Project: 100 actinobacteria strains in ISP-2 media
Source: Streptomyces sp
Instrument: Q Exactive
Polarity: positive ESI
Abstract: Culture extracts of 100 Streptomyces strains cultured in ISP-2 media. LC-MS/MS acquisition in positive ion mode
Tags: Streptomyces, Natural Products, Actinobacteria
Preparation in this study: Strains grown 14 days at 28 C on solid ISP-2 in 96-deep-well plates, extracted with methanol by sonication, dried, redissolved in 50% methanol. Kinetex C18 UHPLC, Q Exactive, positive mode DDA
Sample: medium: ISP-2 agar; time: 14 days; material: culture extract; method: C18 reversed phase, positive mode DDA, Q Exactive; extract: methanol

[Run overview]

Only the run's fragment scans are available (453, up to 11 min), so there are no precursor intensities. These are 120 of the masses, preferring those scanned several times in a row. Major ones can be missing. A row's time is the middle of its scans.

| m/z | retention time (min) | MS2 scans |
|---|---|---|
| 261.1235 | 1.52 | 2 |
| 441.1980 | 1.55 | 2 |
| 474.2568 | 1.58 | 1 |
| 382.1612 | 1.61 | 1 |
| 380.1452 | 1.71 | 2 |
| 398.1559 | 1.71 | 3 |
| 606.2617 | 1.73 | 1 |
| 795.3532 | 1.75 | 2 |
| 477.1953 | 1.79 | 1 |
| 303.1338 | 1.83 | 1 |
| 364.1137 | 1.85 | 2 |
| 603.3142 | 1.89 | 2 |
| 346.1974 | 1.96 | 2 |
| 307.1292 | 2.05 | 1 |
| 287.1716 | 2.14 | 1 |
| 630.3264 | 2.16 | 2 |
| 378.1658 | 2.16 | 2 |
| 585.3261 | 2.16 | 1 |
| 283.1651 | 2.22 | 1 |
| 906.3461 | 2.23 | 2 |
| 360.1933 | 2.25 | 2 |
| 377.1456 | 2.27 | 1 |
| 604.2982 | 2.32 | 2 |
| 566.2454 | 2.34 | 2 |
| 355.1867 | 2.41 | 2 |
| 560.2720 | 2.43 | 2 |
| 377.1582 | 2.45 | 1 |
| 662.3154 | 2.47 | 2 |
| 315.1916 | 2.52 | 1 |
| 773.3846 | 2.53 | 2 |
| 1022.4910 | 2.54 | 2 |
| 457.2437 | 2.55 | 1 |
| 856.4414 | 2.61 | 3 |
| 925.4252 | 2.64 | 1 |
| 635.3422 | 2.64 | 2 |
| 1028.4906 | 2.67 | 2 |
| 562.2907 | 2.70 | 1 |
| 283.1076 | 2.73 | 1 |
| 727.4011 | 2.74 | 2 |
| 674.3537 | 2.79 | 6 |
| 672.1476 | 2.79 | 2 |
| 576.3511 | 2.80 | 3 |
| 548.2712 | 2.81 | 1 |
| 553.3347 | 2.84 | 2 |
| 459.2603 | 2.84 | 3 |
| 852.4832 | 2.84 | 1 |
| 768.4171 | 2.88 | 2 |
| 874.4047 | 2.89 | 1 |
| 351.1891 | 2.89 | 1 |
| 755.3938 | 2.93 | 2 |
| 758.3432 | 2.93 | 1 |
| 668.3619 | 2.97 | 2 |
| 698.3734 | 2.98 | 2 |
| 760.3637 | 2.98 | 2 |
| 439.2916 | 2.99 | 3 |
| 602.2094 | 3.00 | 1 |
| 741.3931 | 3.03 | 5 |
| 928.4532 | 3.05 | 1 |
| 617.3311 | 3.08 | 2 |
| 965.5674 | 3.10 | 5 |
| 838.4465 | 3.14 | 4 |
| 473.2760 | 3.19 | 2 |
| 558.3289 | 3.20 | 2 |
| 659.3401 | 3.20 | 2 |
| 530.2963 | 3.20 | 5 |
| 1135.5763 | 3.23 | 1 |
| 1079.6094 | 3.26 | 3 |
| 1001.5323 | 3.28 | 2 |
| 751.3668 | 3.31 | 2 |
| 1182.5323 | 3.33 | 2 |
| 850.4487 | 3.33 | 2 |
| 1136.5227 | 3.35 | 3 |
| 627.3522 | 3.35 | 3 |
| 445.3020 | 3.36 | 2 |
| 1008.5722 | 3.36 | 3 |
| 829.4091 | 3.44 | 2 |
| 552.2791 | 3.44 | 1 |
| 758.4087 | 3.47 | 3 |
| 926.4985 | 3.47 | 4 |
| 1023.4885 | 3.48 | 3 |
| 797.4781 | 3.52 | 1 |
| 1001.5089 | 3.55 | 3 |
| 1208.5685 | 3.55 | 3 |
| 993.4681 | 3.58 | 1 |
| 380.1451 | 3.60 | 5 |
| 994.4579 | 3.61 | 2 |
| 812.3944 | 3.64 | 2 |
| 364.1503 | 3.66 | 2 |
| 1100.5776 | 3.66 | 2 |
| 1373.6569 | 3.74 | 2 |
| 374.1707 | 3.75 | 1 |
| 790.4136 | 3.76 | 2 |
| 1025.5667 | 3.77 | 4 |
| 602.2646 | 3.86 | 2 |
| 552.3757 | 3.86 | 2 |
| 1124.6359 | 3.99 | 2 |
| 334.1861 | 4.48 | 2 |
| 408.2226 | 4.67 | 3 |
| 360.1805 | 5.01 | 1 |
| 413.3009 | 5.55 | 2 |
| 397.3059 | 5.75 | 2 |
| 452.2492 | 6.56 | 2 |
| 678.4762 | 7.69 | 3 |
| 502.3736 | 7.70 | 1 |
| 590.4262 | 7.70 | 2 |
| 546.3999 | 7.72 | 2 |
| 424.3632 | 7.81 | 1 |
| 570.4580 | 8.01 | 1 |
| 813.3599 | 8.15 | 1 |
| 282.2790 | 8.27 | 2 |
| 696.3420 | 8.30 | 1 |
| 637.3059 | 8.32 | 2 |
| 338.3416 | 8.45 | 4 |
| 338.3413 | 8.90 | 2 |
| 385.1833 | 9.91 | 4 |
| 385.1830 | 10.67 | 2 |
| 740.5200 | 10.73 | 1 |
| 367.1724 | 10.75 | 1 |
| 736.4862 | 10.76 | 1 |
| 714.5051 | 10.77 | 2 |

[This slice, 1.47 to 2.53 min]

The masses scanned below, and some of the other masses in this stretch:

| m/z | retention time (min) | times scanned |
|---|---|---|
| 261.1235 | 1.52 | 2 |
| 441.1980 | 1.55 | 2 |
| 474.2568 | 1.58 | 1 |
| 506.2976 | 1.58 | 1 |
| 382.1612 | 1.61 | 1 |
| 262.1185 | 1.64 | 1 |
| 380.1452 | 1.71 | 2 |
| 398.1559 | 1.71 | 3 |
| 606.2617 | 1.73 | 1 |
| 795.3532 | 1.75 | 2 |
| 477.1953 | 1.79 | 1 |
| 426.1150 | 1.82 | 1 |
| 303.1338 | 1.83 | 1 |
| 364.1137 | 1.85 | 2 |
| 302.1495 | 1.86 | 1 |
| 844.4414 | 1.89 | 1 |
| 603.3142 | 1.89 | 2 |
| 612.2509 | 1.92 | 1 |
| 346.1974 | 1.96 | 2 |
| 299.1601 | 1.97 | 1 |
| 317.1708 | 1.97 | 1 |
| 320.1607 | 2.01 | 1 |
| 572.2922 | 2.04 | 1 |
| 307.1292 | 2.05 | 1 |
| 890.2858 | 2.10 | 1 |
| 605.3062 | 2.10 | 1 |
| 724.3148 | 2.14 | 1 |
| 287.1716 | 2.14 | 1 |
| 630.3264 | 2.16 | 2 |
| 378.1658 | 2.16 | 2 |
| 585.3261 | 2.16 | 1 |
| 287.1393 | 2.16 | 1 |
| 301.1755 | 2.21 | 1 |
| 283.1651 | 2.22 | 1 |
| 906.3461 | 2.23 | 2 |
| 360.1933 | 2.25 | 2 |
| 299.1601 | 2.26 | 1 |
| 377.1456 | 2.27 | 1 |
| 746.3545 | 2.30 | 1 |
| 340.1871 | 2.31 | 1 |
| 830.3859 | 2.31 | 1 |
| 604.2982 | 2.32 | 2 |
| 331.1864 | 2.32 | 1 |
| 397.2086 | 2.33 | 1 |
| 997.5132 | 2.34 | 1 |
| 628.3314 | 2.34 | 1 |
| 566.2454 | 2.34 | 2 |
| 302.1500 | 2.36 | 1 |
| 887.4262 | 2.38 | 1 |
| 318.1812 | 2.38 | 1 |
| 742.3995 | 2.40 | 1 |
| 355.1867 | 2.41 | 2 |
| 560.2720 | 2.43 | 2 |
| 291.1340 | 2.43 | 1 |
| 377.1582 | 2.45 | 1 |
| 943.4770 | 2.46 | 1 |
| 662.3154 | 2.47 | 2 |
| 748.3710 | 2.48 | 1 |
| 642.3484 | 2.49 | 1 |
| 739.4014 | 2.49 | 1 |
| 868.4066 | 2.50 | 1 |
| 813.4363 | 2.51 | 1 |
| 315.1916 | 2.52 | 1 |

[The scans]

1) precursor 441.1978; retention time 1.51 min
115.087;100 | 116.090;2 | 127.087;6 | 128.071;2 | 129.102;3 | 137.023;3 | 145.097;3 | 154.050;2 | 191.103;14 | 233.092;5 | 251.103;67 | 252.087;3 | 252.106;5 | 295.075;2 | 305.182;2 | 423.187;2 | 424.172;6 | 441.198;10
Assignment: C19H29N4O8+; most likely C19H28N4O8 as [M+H]+. No structure assigned.
Candidates for C19H28N4O8 [M+H]+, with the chance of each:
0.12 CC(=O)N(O)CCCC(NC(=O)C(CCCN)NC(=O)c1cccc(O)c1O)C(=O)O (in silico)
0.88 something else
Peaks:
441.198: C19H29N4O8+ precursor
424.172: C19H26N3O8+ (NH3 lost)
251.103: C12H15N2O4+
233.092: C12H13N2O3+
191.103: C7H15N2O4+
127.087: C6H11N2O+
115.087: C5H11N2O+

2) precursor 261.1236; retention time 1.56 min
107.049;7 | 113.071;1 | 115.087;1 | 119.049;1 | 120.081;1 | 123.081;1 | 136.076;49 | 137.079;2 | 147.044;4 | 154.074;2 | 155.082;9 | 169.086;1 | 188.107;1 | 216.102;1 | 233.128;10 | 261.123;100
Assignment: Tentative: cyclo(tyrosyl-prolyl) (C14H16N2O3, [M+H]+), O=C1C(Cc2ccc(O)cc2)N=C(O)C2CCCN12, or a close isomer.
Peaks:
261.123: C14H17N2O3+ precursor
233.128: C13H17N2O2+ (CO lost)
188.107: C12H14NO+ (C2H3NO2 lost)
155.082: C7H11N2O2+
147.044: C9H7O2+
136.076: C8H10NO+
119.049: C8H7O+
113.071: C5H9N2O+
107.049: C7H7O+

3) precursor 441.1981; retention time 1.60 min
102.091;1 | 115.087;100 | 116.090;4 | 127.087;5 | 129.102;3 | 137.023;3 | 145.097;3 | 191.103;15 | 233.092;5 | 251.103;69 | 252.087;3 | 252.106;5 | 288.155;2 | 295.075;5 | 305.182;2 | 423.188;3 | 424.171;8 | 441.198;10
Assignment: C19H29N4O8+; most likely C19H28N4O8 as [M+H]+. No structure assigned.
Candidates for C19H28N4O8 [M+H]+, with the chance of each:
0.12 CC(=O)N(O)CCCC(NC(=O)C(CCCN)NC(=O)c1cccc(O)c1O)C(=O)O (in silico)
0.88 something else
Peaks:
441.198: C19H29N4O8+ precursor
424.171: C19H26N3O8+ (NH3 lost)
251.103: C12H15N2O4+
233.092: C12H13N2O3+
191.103: C7H15N2O4+
127.087: C6H11N2O+
115.087: C5H11N2O+

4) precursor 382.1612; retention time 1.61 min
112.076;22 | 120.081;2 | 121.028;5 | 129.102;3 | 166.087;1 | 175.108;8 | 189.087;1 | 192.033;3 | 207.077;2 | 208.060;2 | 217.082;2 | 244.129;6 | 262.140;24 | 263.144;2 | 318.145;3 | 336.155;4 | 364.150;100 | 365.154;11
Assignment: C17H24N3O7+; most likely C17H23N3O7 as [M+H]+. No structure assigned.
Peaks:
364.150: C17H22N3O6+ (H2O lost)
262.140: C10H20N3O5+
244.129: C10H18N3O4+
175.108: C7H15N2O3+
121.028: C7H5O2+
112.076: C6H10NO+

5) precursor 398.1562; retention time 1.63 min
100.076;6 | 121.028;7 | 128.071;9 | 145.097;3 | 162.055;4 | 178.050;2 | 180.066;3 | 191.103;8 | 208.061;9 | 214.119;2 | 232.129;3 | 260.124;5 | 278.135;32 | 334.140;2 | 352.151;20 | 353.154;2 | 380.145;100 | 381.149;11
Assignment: C17H24N3O8+; most likely C17H23N3O8 as [M+H]+. No structure assigned. Likely class: Carboxylic acids and derivatives.
Peaks:
380.145: C17H22N3O7+ (H2O lost)
352.151: C16H22N3O6+ (CH2O2 lost)
278.135: C10H20N3O6+
260.124: C10H18N3O5+
208.061: C10H10NO4+
191.103: C7H15N2O4+
128.071: C6H10NO2+
121.028: C7H5O2+
100.076: C5H10NO+

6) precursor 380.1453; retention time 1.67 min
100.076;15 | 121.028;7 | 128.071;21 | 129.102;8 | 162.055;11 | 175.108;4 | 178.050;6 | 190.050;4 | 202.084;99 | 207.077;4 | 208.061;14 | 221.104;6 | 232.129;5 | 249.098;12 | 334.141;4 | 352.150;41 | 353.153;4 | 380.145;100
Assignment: Comes out with scan 5, and the two masses fit one molecule, C17H23N3O8, as [M+H]+ there and [M+H-H2O]+ here. That would make the ion C17H22N3O7+.
Peaks:
380.145: C17H22N3O7+ precursor
352.150: C16H22N3O6+ (CO lost)
334.141: C16H20N3O5+ (CH2O2 lost)
249.098: C10H17O7+
232.129: C9H18N3O4+
208.061: C10H10NO4+
178.050: C9H8NO3+
162.055: C9H8NO2+
128.071: C6H10NO2+
121.028: C7H5O2+
100.076: C5H10NO+

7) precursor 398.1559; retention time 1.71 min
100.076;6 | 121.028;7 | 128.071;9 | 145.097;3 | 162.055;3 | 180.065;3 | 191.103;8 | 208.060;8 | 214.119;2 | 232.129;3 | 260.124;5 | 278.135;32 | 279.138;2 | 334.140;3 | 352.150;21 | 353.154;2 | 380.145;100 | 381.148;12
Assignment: C17H24N3O8+; most likely C17H23N3O8 as [M+H]+. No structure assigned.
Peaks:
380.145: C17H22N3O7+ (H2O lost)
352.150: C16H22N3O6+ (CH2O2 lost)
278.135: C10H20N3O6+
260.124: C10H18N3O5+
208.060: C10H10NO4+
191.103: C7H15N2O4+
128.071: C6H10NO2+
121.028: C7H5O2+
100.076: C5H10NO+

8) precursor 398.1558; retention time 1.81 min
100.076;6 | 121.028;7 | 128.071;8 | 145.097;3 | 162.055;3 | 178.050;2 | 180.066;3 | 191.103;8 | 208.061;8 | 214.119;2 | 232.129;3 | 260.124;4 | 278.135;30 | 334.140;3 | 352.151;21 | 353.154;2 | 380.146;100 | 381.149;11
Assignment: C17H24N3O8+; most likely C17H23N3O8 as [M+H]+. No structure assigned.
Peaks:
380.146: C17H22N3O7+ (H2O lost)
352.151: C16H22N3O6+ (CH2O2 lost)
278.135: C10H20N3O6+
260.124: C10H18N3O5+
208.061: C10H10NO4+
191.103: C7H15N2O4+
128.071: C6H10NO2+
121.028: C7H5O2+
100.076: C5H10NO+

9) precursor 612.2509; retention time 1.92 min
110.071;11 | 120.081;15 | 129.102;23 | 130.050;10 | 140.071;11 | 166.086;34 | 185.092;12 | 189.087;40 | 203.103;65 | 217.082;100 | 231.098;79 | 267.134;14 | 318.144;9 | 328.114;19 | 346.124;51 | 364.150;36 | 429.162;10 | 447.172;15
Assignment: C26H38N5O12+; most likely C26H37N5O12 as [M+H]+. No structure assigned.
Candidates for C26H37N5O12 [M+H]+, with the chance of each:
0.12 CC(O)C(N)C(=O)NC(CCC(=O)O)C(=O)NC(CC(=O)O)C(=O)NC(C(=O)NC(Cc1ccccc1)C(=O)O)C(C)O (in silico)
0.88 something else
Peaks:
447.172: C17H27N4O10+
429.162: C17H25N4O9+
364.150: C17H22N3O6+
346.124: C13H20N3O8+
318.144: C16H20N3O4+
267.134: C13H19N2O4+
231.098: C9H15N2O5+
217.082: C8H13N2O5+
203.103: C8H15N2O4+
189.087: C7H13N2O4+
185.092: C8H13N2O3+
166.086: C9H12NO2+
140.071: C7H10NO2+
130.050: C5H8NO3+
120.081: C8H10N+
110.071: C5H8N3+

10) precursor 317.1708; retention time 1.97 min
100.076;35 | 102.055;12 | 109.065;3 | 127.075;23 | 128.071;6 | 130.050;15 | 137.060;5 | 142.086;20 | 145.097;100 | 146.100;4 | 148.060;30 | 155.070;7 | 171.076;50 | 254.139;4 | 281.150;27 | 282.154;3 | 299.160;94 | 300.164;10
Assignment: C14H25N2O6+; most likely C14H24N2O6 as [M+H]+. No structure assigned.
Peaks:
299.160: C14H23N2O5+ (H2O lost)
281.150: C14H21N2O4+ (2 H2O lost)
171.076: C7H11N2O3+
155.070: C8H11O3+
148.060: C5H10NO4+
145.097: C6H13N2O2+
142.086: C7H12NO2+
137.060: C8H9O2+
130.050: C5H8NO3+
128.071: C6H10NO2+
127.075: C7H11O2+
102.055: C4H8NO2+
100.076: C5H10NO+

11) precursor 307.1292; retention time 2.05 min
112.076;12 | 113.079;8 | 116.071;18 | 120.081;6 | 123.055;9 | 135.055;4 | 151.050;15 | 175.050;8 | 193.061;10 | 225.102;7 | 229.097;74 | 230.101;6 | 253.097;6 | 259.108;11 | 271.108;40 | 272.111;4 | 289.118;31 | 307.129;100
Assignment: Tentative composition C15H19N2O5+.
Peaks:
307.129: C15H19N2O5+ precursor
289.118: C15H17N2O4+ (H2O lost)
271.108: C15H15N2O3+ (2 H2O lost)
259.108: C14H15N2O3+ (CH4O2 lost)
253.097: C15H13N2O2+ (3 H2O lost)
229.097: C13H13N2O2+ (C2H6O3 lost)
225.102: C14H13N2O+
193.061: C9H9N2O3+
175.050: C9H7N2O2+
151.050: C7H7N2O2+
135.055: C7H7N2O+
123.055: C6H7N2O+
120.081: C8H10N+
116.071: C5H10NO2+
112.076: C6H10NO+

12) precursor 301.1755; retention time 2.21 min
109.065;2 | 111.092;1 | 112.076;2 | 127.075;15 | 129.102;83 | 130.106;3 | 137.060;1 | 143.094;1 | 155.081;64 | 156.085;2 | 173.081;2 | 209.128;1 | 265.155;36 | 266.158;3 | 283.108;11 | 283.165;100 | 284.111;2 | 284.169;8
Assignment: C14H25N2O5+; most likely C14H24N2O5 as [M+H]+. No structure assigned.
Peaks:
283.165: C14H23N2O4+ (H2O lost)
265.155: C14H21N2O3+ (2 H2O lost)
155.081: C7H11N2O2+
127.075: C7H11O2+

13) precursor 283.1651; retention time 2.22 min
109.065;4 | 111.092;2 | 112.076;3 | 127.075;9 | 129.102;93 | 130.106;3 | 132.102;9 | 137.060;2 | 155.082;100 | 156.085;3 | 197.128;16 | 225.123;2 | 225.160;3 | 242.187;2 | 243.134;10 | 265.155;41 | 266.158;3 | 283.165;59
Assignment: Appears at about the same time as scan 12, and the two masses fit one molecule, C14H24N2O5, as [M+H]+ there and [M+H-H2O]+ here. That would make the ion C14H23N2O4+.
Peaks:
283.165: C14H23N2O4+ precursor
265.155: C14H21N2O3+ (H2O lost)
243.134: C11H19N2O4+ (C3H4 lost)
197.128: C10H17N2O2+ (C4H6O2 lost)
155.082: C7H11N2O2+
132.102: C6H14NO2+
127.075: C7H11O2+

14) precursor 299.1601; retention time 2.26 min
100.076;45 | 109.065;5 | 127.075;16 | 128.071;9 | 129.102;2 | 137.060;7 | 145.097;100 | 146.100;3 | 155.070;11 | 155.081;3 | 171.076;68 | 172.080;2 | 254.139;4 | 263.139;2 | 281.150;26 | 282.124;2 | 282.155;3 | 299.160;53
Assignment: C14H23N2O5+; most likely C14H22N2O5 as [M+H]+. No structure assigned.
Peaks:
299.160: C14H23N2O5+ precursor
281.150: C14H21N2O4+ (H2O lost)
171.076: C7H11N2O3+
155.070: C8H11O3+
145.097: C6H13N2O2+
137.060: C8H9O2+
128.071: C6H10NO2+
127.075: C7H11O2+
109.065: C7H9O+
100.076: C5H10NO+

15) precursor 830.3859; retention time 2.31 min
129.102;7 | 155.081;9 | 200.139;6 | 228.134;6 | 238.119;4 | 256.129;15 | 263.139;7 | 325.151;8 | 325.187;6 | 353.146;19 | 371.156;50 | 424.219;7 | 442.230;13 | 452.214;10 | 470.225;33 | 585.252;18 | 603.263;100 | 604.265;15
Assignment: Tentative composition C34H56N9O15+.
Peaks:
263.139: C14H19N2O3+
238.119: C11H16N3O3+
228.134: C10H18N3O3+
200.139: C9H18N3O2+
155.081: C7H11N2O2+

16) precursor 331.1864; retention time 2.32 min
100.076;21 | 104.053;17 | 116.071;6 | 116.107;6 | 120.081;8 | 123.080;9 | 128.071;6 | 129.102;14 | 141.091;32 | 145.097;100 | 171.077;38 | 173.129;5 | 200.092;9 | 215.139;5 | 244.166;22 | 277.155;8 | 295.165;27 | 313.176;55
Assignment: C15H27N2O6+; most likely C15H26N2O6 as [M+H]+. No structure assigned.
Peaks:
313.176: C15H25N2O5+ (H2O lost)
295.165: C15H23N2O4+ (2 H2O lost)
277.155: C15H21N2O3+ (3 H2O lost)
215.139: C10H19N2O3+
200.092: C9H14NO4+
173.129: C8H17N2O2+
171.077: C7H11N2O3+
145.097: C6H13N2O2+
141.091: C8H13O2+
128.071: C6H10NO2+
123.080: C8H11O+
120.081: C8H10N+
116.107: C6H14NO+
116.071: C5H10NO2+
100.076: C5H10NO+

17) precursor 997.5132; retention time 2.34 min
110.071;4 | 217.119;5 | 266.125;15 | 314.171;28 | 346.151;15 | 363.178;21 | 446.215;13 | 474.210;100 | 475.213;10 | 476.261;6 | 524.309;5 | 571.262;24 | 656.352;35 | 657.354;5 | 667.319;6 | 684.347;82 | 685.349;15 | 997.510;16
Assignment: C46H69N12O13+; most likely C46H68N12O13 as [M+H]+. No structure assigned.
Candidates for C46H68N12O13 [M+H]+, with the chance of each:
0.08 CC(C)CC(NC(=O)C1CCCN1C(=O)C(CCC(N)=O)NC(=O)C(Cc1cnc[nH]1)NC(=O)C1CCCN1C(=O)C1CCC(=O)N1)C(=O)N1CCCC1C(=O)N1CCCC1C(=O)NC(C(=O)O)C(C)O (in silico)
0.03 CCC(C)C(NC(=O)C1CCCN1C(=O)C(CCC(N)=O)NC(=O)C(Cc1cnc[nH]1)NC(=O)C1CCCN1C(=O)C1CCC(=O)N1)C(=O)N1CCCC1C(=O)N1CCCC1C(=O)NC(C(=O)O)C(C)O (in silico)
0.89 something else
Peaks:
997.510: C46H69N12O13+ precursor
110.071: C5H8N3+

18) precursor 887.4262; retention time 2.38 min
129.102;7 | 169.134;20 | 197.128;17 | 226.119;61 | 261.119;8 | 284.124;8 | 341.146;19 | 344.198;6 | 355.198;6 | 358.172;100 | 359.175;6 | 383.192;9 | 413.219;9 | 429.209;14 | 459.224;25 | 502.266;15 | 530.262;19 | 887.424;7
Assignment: Tentative composition C40H59N10O13+.
Peaks:
887.424: C40H59N10O13+ precursor
344.198: C19H26N3O3+
284.124: C12H18N3O5+
226.119: C10H16N3O3+
197.128: C10H17N2O2+
169.134: C9H17N2O+

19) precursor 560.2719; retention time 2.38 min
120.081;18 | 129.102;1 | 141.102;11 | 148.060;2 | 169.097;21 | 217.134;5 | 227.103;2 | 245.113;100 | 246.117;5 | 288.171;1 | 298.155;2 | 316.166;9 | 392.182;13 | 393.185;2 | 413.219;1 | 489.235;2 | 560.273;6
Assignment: Likely CC(N)C(=O)N1CCCC1C(=O)NC(Cc1ccccc1)C(=O)N1CCCC1C(=O)NC(CCC(=O)O)C(=O)O or a close isomer (C27H37N5O8, [M+H]+).
Peaks:
560.273: C27H38N5O8+ precursor
392.182: C19H26N3O6+
316.166: C17H22N3O3+
245.113: C10H17N2O5+
217.134: C13H17N2O+
169.097: C8H13N2O2+
141.102: C7H13N2O+
120.081: C8H10N+

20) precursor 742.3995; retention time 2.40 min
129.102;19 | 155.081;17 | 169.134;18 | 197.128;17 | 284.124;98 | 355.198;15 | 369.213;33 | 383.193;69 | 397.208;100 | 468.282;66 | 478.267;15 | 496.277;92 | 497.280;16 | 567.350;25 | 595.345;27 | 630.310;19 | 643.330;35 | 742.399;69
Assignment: Tentatively CCC(C)C(NC(=O)C(CCC(=O)O)NC(=O)CNC(=O)C1CCCN1C(=O)C(N)C(C)C)C(=O)NC(C(=O)NC(CCC(=O)O)C(=O)O)C(C)C or a related isomer (C33H55N7O12, [M+H]+).
Peaks:
742.399: C33H56N7O12+ precursor
643.330: C28H47N6O11+ (C5H9NO lost)
630.310: C26H44N7O11+
197.128: C10H17N2O2+
169.134: C9H17N2O+
155.081: C7H11N2O2+

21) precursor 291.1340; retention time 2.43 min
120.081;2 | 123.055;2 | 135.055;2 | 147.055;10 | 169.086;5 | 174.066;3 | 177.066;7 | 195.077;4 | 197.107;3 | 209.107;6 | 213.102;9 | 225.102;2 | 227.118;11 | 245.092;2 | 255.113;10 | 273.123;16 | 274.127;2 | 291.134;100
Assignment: Tentative composition C15H19N2O4+.
Peaks:
291.134: C15H19N2O4+ precursor
273.123: C15H17N2O3+ (H2O lost)
255.113: C15H15N2O2+ (2 H2O lost)
245.092: C13H13N2O3+ (C2H6O lost)
227.118: C14H15N2O+ (CH2O2 + H2O lost)
225.102: C14H13N2O+
213.102: C13H13N2O+ (C2H6O3 lost)
209.107: C14H13N2+
197.107: C13H13N2+ (C2H6O4 lost)
195.077: C9H11N2O3+ (C6H8O lost)
177.066: C9H9N2O2+
169.086: C9H13O3+
147.055: C8H7N2O+
135.055: C7H7N2O+
123.055: C6H7N2O+
120.081: C8H10N+

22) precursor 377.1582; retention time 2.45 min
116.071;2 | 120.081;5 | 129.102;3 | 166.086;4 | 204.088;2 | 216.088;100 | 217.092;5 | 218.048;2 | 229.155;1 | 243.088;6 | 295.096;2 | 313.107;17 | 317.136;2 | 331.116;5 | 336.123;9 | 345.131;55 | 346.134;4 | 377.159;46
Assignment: Tentative composition C16H21N6O5+.
Candidates for C16H20N6O5 [M+H]+, with the chance of each:
0.49 COC(=O)NC(CCc1c(C)nc2n(C)c3nc[nH]c3c(=O)n12)C(=O)OC
0.51 something else
Peaks:
377.159: C16H21N6O5+ precursor
345.131: C15H17N6O4+ (CH4O lost)
243.088: C12H11N4O2+
216.088: C10H10N5O+
120.081: C8H10N+

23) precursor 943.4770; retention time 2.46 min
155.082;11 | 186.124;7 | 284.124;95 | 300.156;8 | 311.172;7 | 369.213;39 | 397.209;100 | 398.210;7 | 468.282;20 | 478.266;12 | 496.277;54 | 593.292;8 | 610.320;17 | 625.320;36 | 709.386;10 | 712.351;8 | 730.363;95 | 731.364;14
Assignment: Tentative composition C40H67N10O16+.
Peaks:
186.124: C8H16N3O2+
155.082: C7H11N2O2+

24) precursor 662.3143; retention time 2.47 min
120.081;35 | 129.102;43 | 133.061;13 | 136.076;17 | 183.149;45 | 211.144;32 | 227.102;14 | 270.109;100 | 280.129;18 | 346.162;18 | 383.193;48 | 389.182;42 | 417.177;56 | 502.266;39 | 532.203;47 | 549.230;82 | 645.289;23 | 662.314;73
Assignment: C30H44N7O10+; most likely C30H43N7O10 as [M+H]+. No structure assigned.
Peaks:
662.314: C30H44N7O10+ precursor
645.289: C30H41N6O10+ (NH3 lost)
549.230: C24H33N6O9+
532.203: C24H30N5O9+
227.102: C10H15N2O4+
211.144: C11H19N2O2+
183.149: C10H19N2O+
136.076: C8H10NO+
133.061: C4H9N2O3+
120.081: C8H10N+

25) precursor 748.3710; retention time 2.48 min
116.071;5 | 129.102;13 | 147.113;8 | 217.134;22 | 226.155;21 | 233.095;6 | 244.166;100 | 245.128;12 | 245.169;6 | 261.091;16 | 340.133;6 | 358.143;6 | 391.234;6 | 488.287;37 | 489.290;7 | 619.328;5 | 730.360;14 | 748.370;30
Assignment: Likely CSCCC(NC(=O)C(N)CCC(=O)O)C(=O)N1CCCC1C(=O)NC(Cc1ccccc1)C(=O)N1CCCC1C(=O)NC(CCCCN)C(=O)O or a close isomer (C35H53N7O9S, [M+H]+). Likely class: Polypeptides.
Peaks:
748.370: C35H54N7O9S+ precursor
730.360: C35H52N7O8S+ (H2O lost)
619.328: C30H47N6O6S+
245.128: C14H17N2O2+
244.166: C11H22N3O3+
226.155: C11H20N3O2+
217.134: C13H17N2O+
147.113: C6H15N2O2+
116.071: C5H10NO2+

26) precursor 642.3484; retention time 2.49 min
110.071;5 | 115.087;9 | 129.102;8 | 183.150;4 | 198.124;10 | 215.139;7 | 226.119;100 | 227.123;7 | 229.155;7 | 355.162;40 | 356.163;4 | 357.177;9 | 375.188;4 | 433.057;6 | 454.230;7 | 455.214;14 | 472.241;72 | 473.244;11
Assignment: C28H48N7O10+; most likely C28H47N7O10 as [M+H]+. No structure assigned.
Candidates for C28H47N7O10 [M+H]+, with the chance of each:
0.10 CCC(C)C(NC(=O)CN)C(=O)N1CCCC1C(=O)NC(CCC(N)=O)C(=O)NC(CCC(=O)O)C(=O)NC(C(=O)O)C(C)C (in silico)
0.90 something else
Peaks:
472.241: C20H34N5O8+
455.214: C20H31N4O8+
454.230: C20H32N5O7+
229.155: C11H21N2O3+
226.119: C10H16N3O3+
215.139: C10H19N2O3+
198.124: C9H16N3O2+
115.087: C5H11N2O+
110.071: C5H8N3+

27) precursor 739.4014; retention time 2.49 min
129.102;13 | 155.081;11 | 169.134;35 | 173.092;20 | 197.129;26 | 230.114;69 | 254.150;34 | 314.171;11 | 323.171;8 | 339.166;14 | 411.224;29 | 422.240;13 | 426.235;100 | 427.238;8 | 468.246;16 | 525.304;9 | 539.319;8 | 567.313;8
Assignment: By mass alone: 173.092 C7H13N2O3+, 169.134 C9H17N2O+. No formula scored well. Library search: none.

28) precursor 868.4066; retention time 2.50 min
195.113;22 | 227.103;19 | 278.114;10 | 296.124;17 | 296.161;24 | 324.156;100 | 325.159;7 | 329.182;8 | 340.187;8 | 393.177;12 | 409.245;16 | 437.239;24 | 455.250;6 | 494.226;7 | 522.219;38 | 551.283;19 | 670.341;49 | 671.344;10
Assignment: Tentative composition C37H58N9O15+. A better scan would help confirm this.
Peaks:
195.113: C10H15N2O2+

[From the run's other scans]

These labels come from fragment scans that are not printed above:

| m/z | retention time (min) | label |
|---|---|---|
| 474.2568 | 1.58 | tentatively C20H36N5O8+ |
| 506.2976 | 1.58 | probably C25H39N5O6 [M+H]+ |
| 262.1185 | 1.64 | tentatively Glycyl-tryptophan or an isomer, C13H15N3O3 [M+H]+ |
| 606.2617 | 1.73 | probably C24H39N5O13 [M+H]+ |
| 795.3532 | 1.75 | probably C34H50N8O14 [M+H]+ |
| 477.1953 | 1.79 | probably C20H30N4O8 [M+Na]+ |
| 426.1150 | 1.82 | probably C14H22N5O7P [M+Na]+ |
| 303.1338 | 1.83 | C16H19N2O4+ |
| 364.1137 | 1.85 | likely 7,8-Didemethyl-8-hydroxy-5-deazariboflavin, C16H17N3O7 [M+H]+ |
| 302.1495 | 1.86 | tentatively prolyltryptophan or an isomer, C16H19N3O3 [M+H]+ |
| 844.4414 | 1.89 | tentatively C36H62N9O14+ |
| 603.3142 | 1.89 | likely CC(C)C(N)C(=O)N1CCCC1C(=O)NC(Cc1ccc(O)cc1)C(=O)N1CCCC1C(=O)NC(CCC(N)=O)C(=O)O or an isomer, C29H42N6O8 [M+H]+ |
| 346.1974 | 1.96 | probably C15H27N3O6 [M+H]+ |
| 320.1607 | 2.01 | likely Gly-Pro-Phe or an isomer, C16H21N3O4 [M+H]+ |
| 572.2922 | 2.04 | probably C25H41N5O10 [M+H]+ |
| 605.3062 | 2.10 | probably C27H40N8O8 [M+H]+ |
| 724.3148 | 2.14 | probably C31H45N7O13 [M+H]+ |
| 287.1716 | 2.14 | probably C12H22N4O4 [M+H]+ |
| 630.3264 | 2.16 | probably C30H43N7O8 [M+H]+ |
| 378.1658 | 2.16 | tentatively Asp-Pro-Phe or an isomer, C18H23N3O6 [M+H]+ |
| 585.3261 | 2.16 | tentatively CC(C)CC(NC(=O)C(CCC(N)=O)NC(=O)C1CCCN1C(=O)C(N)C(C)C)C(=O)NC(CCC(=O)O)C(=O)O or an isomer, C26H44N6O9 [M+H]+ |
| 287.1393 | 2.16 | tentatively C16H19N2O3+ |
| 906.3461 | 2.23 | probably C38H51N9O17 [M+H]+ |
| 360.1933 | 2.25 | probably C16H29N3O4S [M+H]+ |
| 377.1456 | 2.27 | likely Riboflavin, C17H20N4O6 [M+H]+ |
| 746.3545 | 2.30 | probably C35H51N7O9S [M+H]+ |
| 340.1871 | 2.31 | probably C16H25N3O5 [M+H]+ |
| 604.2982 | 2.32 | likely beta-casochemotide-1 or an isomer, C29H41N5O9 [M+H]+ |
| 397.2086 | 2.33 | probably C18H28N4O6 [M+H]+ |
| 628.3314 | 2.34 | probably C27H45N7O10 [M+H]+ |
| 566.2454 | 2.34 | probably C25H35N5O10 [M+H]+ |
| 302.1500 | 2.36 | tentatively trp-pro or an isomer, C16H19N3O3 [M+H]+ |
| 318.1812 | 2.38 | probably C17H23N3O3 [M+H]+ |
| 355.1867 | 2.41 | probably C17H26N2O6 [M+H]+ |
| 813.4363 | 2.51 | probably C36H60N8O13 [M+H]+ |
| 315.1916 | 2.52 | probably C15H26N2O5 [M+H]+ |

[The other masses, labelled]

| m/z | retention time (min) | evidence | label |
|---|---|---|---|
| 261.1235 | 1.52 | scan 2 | tentatively cyclo(tyrosyl-prolyl) or an isomer, C14H16N2O3 [M+H]+ |
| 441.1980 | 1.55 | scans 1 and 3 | probably C19H28N4O8 [M+H]+ |
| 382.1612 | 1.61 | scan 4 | probably C17H23N3O7 [M+H]+ |
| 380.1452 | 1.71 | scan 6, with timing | probably [M+H-H2O]+ of the molecule that gives 398.1559 (C17H23N3O8) |
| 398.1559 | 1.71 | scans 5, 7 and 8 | probably C17H23N3O8 [M+H]+ |
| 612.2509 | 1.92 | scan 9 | probably C26H37N5O12 [M+H]+ |
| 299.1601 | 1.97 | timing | probably [M+H-H2O]+ of the molecule that gives 317.1708 (C14H24N2O6) |
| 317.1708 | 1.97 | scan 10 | probably C14H24N2O6 [M+H]+ |
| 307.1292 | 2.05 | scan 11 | tentatively C15H19N2O5+ |
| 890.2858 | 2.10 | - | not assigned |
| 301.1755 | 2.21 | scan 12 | probably C14H24N2O5 [M+H]+ |
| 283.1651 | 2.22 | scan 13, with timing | probably [M+H-H2O]+ of the molecule that gives 301.1755 (C14H24N2O5) |
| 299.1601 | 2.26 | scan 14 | probably C14H22N2O5 [M+H]+ |
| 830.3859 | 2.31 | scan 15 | tentatively C34H56N9O15+ |
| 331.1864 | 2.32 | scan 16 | probably C15H26N2O6 [M+H]+ |
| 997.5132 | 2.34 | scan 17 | probably C46H68N12O13 [M+H]+ |
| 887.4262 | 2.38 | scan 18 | tentatively C40H59N10O13+ |
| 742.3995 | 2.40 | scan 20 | tentatively CCC(C)C(NC(=O)C(CCC(=O)O)NC(=O)CNC(=O)C1CCCN1C(=O)C(N)C(C)C)C(=O)NC(C(=O)NC(CCC(=O)O)C(=O)O)C(C)C or an isomer, C33H55N7O12 [M+H]+ |
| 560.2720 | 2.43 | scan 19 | likely CC(N)C(=O)N1CCCC1C(=O)NC(Cc1ccccc1)C(=O)N1CCCC1C(=O)NC(CCC(=O)O)C(=O)O or an isomer, C27H37N5O8 [M+H]+ |
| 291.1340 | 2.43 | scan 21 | tentatively C15H19N2O4+ |
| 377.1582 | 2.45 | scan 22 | tentatively C16H21N6O5+ |
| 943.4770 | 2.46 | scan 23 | tentatively C40H67N10O16+ |
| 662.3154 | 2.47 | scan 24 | probably C30H43N7O10 [M+H]+ |
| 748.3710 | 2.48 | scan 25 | likely CSCCC(NC(=O)C(N)CCC(=O)O)C(=O)N1CCCC1C(=O)NC(Cc1ccccc1)C(=O)N1CCCC1C(=O)NC(CCCCN)C(=O)O or an isomer, C35H53N7O9S [M+H]+ |
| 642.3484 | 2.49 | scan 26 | probably C28H47N7O10 [M+H]+ |
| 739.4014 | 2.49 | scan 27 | not assigned |
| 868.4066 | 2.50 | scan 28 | tentatively C37H58N9O15+ |

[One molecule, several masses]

- At 1.71 min, 2 masses probably come from one molecule, C17H23N3O8: 398.1559 [M+H]+ and 380.1452 [M+H-H2O]+.
- At 1.97 min, 2 masses probably come from one molecule, C14H24N2O6: 317.1708 [M+H]+ and 299.1601 [M+H-H2O]+.
- At 2.21 min, 2 masses probably come from one molecule, C14H24N2O5: 301.1755 [M+H]+ and 283.1651 [M+H-H2O]+.